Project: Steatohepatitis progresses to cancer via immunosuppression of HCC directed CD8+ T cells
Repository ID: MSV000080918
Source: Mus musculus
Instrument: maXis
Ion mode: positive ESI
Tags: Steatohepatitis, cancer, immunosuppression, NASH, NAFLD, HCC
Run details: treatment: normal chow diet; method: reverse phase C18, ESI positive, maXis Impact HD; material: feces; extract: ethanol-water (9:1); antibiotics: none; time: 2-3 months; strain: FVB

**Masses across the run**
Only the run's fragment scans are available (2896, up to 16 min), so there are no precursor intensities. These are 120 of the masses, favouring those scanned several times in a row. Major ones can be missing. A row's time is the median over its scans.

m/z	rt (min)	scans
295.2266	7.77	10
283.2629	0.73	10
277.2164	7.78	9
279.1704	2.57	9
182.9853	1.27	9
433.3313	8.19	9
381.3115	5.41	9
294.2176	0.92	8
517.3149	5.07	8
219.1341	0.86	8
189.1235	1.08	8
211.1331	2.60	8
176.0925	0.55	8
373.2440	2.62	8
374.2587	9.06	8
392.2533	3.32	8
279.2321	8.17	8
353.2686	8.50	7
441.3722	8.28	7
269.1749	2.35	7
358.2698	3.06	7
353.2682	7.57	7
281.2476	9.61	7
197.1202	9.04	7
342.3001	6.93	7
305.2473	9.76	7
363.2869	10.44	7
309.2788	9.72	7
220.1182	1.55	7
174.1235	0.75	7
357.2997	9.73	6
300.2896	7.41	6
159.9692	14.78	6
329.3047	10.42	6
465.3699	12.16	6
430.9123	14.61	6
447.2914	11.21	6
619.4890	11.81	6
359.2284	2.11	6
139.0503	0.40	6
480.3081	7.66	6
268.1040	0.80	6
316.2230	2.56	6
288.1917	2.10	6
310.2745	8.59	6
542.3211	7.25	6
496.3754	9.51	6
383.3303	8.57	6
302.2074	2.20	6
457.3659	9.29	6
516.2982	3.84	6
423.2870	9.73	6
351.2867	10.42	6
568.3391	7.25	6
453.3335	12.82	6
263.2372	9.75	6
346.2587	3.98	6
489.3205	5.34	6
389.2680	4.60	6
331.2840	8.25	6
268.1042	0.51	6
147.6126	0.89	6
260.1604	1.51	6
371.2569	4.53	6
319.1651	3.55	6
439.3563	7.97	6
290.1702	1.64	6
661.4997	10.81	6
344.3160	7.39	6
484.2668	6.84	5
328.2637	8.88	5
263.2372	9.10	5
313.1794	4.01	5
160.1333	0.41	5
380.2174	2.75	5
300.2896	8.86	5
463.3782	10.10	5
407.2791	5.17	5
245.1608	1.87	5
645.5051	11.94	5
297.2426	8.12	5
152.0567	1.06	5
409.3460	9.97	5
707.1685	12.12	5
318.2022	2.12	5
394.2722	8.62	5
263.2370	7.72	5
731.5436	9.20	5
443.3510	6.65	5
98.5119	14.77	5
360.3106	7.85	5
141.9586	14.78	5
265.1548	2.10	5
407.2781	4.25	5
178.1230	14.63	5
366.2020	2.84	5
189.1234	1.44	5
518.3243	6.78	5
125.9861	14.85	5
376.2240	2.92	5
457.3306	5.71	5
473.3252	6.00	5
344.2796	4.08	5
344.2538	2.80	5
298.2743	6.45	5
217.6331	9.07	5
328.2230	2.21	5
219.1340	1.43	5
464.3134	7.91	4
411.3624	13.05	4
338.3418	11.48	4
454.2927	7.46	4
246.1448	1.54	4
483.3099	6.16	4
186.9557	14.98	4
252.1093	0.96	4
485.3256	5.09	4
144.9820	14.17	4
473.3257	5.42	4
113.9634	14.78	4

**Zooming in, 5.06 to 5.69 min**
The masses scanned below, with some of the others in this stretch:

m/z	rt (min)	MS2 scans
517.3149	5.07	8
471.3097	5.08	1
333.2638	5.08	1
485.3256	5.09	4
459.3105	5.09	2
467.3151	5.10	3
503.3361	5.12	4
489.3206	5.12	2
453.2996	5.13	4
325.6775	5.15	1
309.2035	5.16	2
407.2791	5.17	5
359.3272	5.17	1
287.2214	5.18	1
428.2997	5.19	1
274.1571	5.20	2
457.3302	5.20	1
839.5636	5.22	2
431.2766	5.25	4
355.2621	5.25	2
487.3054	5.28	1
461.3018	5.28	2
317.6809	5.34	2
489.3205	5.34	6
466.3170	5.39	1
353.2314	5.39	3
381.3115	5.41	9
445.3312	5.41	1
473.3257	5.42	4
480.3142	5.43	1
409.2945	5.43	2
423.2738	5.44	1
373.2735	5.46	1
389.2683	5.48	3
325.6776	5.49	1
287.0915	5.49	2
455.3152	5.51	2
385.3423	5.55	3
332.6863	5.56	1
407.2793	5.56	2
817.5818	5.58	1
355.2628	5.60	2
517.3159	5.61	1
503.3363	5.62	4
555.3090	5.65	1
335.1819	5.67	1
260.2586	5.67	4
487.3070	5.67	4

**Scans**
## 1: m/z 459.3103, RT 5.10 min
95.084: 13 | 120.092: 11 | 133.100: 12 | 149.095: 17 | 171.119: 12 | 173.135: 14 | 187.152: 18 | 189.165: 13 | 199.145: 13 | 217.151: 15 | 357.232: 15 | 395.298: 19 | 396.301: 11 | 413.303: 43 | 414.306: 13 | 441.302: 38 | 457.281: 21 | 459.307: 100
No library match. Formula: undetermined. By mass alone: 133.100 C10H13+.

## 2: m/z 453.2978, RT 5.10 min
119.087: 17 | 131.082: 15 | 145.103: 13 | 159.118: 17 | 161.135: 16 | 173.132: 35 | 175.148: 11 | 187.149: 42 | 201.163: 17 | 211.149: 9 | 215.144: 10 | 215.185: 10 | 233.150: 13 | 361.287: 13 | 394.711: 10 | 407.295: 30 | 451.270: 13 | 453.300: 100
Best ion formula, uncertain: C29H41O4+. This scan alone may not settle the call.

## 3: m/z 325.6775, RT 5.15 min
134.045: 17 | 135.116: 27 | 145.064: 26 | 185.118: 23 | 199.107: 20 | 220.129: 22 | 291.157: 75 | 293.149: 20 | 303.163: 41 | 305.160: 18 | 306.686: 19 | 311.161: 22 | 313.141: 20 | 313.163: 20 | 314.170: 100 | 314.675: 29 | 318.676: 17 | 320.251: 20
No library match. Formula: undetermined.

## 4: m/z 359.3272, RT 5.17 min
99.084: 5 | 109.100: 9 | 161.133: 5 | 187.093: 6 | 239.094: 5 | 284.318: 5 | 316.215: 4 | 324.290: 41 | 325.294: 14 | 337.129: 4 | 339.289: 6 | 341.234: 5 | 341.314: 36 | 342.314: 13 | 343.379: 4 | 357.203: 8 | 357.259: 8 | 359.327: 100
Best ion formula, uncertain: C20H43N2O3+. This scan alone may not settle the call.

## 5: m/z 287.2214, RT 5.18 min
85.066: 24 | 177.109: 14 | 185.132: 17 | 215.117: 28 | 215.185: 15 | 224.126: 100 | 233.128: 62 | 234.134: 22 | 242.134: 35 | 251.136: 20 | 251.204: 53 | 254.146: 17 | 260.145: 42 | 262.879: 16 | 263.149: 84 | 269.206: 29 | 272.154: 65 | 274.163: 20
Best ion formula, uncertain: C16H31O4+. Much of the strong signal is not assigned to this ion.

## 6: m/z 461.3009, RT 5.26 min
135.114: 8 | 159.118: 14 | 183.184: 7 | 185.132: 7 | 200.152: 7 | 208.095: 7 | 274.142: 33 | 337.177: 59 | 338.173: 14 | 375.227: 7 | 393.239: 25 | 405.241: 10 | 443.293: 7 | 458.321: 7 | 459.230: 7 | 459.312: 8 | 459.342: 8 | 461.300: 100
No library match. Tentative formulas, best first: C26H41N2O5+ 0.67. The first would be C26H40N2O5 as [M+H]+. Under C26H41N2O5+: assigned ions: 443.293 C26H39N2O4+, 393.239 C21H33N2O5+, 375.227 C21H31N2O4+, 337.177 C17H25N2O5+, 274.142 C16H20NO3+, 185.132 C14H17+, 159.118 C12H15+, 135.114 C5H15N2O2+. Losses from the precursor: C5H8 to 393.239.

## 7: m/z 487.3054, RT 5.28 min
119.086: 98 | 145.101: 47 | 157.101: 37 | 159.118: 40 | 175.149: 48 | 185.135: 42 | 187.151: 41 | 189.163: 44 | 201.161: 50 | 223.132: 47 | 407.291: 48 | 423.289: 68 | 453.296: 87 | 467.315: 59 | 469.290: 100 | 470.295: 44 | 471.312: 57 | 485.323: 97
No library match. Formula: undetermined. Losses from the precursor: CH2O2 + H2O to 423.289. By mass alone: 157.101 C12H13+, 145.101 C11H13+, 119.086 C9H11+.

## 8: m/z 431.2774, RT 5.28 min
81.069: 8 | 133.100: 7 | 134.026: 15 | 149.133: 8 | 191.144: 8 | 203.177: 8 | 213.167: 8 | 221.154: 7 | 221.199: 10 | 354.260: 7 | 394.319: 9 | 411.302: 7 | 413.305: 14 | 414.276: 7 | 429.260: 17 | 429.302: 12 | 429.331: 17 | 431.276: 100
Ion formula C24H40NaO5+; adduct and structure open. This scan alone may not settle the call.

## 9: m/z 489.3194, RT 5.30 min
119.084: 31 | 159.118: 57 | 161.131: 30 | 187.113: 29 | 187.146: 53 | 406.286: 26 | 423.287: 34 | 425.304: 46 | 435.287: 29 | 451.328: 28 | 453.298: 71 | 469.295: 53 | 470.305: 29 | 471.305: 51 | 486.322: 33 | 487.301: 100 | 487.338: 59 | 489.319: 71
Best ion formula, uncertain: C29H45O6+.

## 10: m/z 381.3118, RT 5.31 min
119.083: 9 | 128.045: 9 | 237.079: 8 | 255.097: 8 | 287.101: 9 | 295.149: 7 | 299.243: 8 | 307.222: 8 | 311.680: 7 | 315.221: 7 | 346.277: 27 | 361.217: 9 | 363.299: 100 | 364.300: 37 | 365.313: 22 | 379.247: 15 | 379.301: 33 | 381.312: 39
Best ion formula, uncertain: C22H41N2O3+.

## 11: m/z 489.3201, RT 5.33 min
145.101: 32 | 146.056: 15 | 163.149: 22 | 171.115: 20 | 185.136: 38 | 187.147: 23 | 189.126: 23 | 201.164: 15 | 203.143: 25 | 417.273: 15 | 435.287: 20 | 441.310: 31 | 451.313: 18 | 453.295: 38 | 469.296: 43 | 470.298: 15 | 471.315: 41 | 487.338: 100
Best ion formula, uncertain: C29H45O6+.

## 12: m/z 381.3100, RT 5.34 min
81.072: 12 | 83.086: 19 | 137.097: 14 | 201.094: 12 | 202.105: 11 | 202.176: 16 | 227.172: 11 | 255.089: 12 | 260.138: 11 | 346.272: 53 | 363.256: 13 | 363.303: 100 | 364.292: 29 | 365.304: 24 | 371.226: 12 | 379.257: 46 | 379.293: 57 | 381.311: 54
Ion formula C22H41N2O3+; adduct and structure open. This scan alone may not settle the call.

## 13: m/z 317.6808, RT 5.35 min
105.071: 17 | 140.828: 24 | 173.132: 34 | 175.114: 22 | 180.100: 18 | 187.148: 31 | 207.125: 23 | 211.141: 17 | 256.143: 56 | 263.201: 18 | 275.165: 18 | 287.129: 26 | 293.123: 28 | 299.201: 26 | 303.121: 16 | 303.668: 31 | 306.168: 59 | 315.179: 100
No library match. Formula: undetermined.

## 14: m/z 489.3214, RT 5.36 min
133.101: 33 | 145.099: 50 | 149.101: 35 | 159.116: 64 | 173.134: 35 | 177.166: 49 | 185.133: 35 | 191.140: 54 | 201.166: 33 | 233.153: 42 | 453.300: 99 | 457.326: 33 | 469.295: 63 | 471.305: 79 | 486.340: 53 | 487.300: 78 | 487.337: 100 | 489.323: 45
Best ion formula, uncertain: C29H45O6+. Much of the strong signal is not assigned to this ion.

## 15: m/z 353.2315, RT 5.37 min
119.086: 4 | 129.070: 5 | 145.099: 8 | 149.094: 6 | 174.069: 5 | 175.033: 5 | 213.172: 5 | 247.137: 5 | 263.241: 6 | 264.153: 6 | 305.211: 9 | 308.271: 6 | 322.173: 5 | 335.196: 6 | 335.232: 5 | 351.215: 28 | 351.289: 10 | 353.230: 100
Best ion formula, uncertain: C20H33O5+. This scan alone may not settle the call.

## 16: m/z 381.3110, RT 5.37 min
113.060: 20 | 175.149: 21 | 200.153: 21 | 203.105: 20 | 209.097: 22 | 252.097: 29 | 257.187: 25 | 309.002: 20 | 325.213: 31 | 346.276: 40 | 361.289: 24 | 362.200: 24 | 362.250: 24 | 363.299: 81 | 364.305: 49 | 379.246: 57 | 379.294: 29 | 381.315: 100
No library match. Formula: undetermined.

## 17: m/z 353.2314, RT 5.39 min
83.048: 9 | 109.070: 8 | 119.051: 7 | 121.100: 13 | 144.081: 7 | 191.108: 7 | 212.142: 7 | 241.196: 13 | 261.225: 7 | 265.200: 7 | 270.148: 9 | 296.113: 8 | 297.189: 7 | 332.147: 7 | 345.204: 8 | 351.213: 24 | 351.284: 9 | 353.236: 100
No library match. Formula: undetermined. By mass alone: 144.081 C10H10N+, 121.100 C9H13+.

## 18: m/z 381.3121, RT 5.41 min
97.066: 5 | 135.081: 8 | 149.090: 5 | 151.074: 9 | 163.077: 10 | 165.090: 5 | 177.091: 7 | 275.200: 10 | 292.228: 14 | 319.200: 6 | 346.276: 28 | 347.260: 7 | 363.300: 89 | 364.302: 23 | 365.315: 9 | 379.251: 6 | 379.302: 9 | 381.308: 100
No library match. Tentative formulas, best first: C22H41N2O3+ 0.69. The first would be C22H40N2O3 as [M+H]+. Under C22H41N2O3+: peaks explained: 363.300 C22H39N2O2+, 346.276 C22H36NO2+, 292.228 C18H30NO2+, 177.091 C11H13O2+, 165.090 C10H13O2+, 135.081 C9H11O+, 97.066 C6H9O+. Losses from the precursor: H2O to 363.300, H2O + NH3 to 346.276.

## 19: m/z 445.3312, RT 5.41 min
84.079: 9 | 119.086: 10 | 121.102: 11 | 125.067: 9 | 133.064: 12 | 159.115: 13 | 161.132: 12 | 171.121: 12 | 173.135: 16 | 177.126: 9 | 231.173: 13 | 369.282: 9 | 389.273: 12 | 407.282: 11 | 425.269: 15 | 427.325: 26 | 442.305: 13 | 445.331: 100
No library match. Formula: undetermined. By mass alone: 161.132 C12H17+, 121.102 C9H13+, 119.086 C9H11+.

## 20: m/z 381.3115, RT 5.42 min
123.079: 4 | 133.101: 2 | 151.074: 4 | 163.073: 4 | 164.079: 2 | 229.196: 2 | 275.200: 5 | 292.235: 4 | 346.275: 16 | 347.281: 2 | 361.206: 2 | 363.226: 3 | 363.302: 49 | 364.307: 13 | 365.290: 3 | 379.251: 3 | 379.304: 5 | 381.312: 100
Best ion formula, uncertain: C22H41N2O3+.
Assigned peaks: 133.101 C10H13+; 346.275 C22H36NO2+ loss of H2O + NH3; 363.302 C22H39N2O2+ loss of H2O; 381.312 C22H41N2O3+ (precursor)

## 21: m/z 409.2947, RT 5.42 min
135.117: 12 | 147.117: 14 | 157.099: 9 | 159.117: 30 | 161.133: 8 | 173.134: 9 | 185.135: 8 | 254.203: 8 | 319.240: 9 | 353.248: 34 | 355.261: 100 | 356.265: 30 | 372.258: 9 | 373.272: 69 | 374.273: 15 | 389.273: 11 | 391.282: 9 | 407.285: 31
Likely Muricholic acid, CC(CCC(=O)O)C1CCC2C3C(O)C(O)C4CC(O)CCC4(C)C3CCC12C or a close isomer (C24H40O5, [M+H]+). Likely class: Steroids and steroid derivatives.
Candidates for C24H40O5 [M+H]+, with the chance of each: Muricholic acid, CC(CCC(=O)O)C1CCC2C3C(O)C(O)C4CC(O)CCC4(C)C3CCC12C 0.18; 3alpha,11beta,12beta-Trihydroxy-5beta-cholan-24-oic Acid, CC(CCC(=O)O)C1CCC2C3CCC4CC(O)CCC4(C)C3C(O)C(O)C12C 0.04; 3beta,5alpha,6beta-Trihydroxycholan-24-oic Acid, CC(CCC(=O)O)C1CCC2C3CC(O)C4(O)CC(O)CCC4(C)C3CCC12C 0.03; not listed 0.75
Assigned peaks: 135.117 C10H15+; 147.117 C11H15+; 159.117 C12H15+; 161.133 C12H17+; 319.240 C24H31+; 355.261 C24H35O2+ loss of 3 H2O; 373.272 C24H37O3+ loss of 2 H2O; 391.282 C24H39O4+ loss of H2O

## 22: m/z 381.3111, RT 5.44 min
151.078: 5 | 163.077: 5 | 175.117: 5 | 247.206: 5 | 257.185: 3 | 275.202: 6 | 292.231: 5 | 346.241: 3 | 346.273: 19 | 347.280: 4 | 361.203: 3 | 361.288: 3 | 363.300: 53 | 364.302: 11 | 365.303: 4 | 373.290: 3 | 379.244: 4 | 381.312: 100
Best ion formula, uncertain: C22H41N2O3+. This scan alone may not settle the call.
Assigned peaks: 247.206 C17H27O+; 257.185 C13H25N2O3+; 346.273 C22H36NO2+ loss of H2O + NH3; 363.300 C22H39N2O2+ loss of H2O; 381.312 C22H41N2O3+ (precursor)

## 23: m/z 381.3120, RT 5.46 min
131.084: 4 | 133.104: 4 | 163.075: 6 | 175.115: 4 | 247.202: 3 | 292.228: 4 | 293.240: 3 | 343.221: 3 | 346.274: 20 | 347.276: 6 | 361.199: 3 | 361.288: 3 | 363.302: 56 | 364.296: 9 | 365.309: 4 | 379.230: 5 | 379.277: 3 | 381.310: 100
Best ion formula, uncertain: C22H41N2O3+.
Assigned peaks: 163.075 C10H11O2+; 247.202 C12H27N2O3+; 292.228 C18H30NO2+ loss of C4H11NO; 346.274 C22H36NO2+ loss of H2O + NH3; 363.302 C22H39N2O2+ loss of H2O; 381.310 C22H41N2O3+ (precursor)

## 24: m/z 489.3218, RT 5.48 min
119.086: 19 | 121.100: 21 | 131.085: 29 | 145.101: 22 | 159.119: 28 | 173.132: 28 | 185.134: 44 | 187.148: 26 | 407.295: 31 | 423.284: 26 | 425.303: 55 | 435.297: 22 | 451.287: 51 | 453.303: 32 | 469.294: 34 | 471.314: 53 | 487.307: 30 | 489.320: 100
Best ion formula, uncertain: C29H45O6+.

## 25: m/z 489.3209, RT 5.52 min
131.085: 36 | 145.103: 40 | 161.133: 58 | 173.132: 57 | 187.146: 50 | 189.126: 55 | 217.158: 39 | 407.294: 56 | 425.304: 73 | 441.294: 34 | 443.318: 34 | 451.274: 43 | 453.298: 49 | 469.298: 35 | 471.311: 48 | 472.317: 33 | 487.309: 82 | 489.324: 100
Ion formula C29H45O6+; adduct and structure open.

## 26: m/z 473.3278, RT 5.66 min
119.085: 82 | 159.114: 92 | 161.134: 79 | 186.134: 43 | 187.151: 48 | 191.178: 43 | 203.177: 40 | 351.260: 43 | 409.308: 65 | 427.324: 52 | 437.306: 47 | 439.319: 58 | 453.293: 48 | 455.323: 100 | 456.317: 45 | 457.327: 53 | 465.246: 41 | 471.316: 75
Best ion formula, uncertain: C29H45O5+. Much of the strong signal is not assigned to this ion.

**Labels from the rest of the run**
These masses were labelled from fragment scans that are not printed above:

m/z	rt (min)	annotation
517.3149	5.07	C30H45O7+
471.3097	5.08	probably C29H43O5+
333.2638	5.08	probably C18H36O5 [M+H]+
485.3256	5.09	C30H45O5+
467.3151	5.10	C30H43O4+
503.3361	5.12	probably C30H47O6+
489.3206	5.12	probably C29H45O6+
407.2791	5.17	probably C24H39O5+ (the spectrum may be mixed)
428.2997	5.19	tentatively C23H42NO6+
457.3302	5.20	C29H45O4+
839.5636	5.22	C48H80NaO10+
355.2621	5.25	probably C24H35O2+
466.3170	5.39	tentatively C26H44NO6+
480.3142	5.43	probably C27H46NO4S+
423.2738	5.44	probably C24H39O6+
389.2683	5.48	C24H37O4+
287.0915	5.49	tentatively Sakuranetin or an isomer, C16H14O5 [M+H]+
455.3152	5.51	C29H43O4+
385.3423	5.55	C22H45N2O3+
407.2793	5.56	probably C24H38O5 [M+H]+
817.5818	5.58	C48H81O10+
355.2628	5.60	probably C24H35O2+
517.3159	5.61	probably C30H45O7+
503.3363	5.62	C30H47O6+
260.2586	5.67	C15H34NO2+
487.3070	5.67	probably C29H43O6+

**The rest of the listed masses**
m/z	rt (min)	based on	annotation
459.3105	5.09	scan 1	unknown
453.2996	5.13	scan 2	tentatively C29H41O4+
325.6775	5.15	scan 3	unknown
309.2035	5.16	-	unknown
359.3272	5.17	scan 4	tentatively C20H43N2O3+
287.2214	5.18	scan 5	tentatively C16H31O4+ (the spectrum may be mixed)
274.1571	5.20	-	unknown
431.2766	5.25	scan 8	probably C24H40NaO5+
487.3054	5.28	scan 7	unknown
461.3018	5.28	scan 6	unknown
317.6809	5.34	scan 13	unknown
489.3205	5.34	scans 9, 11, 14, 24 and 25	tentatively C29H45O6+
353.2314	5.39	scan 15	tentatively C20H33O5+
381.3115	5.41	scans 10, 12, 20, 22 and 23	tentatively C22H41N2O3+
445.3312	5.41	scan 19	unknown
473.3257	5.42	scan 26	tentatively C29H45O5+ (the spectrum may be mixed)
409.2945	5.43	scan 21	likely Muricholic acid or an isomer, C24H40O5 [M+H]+
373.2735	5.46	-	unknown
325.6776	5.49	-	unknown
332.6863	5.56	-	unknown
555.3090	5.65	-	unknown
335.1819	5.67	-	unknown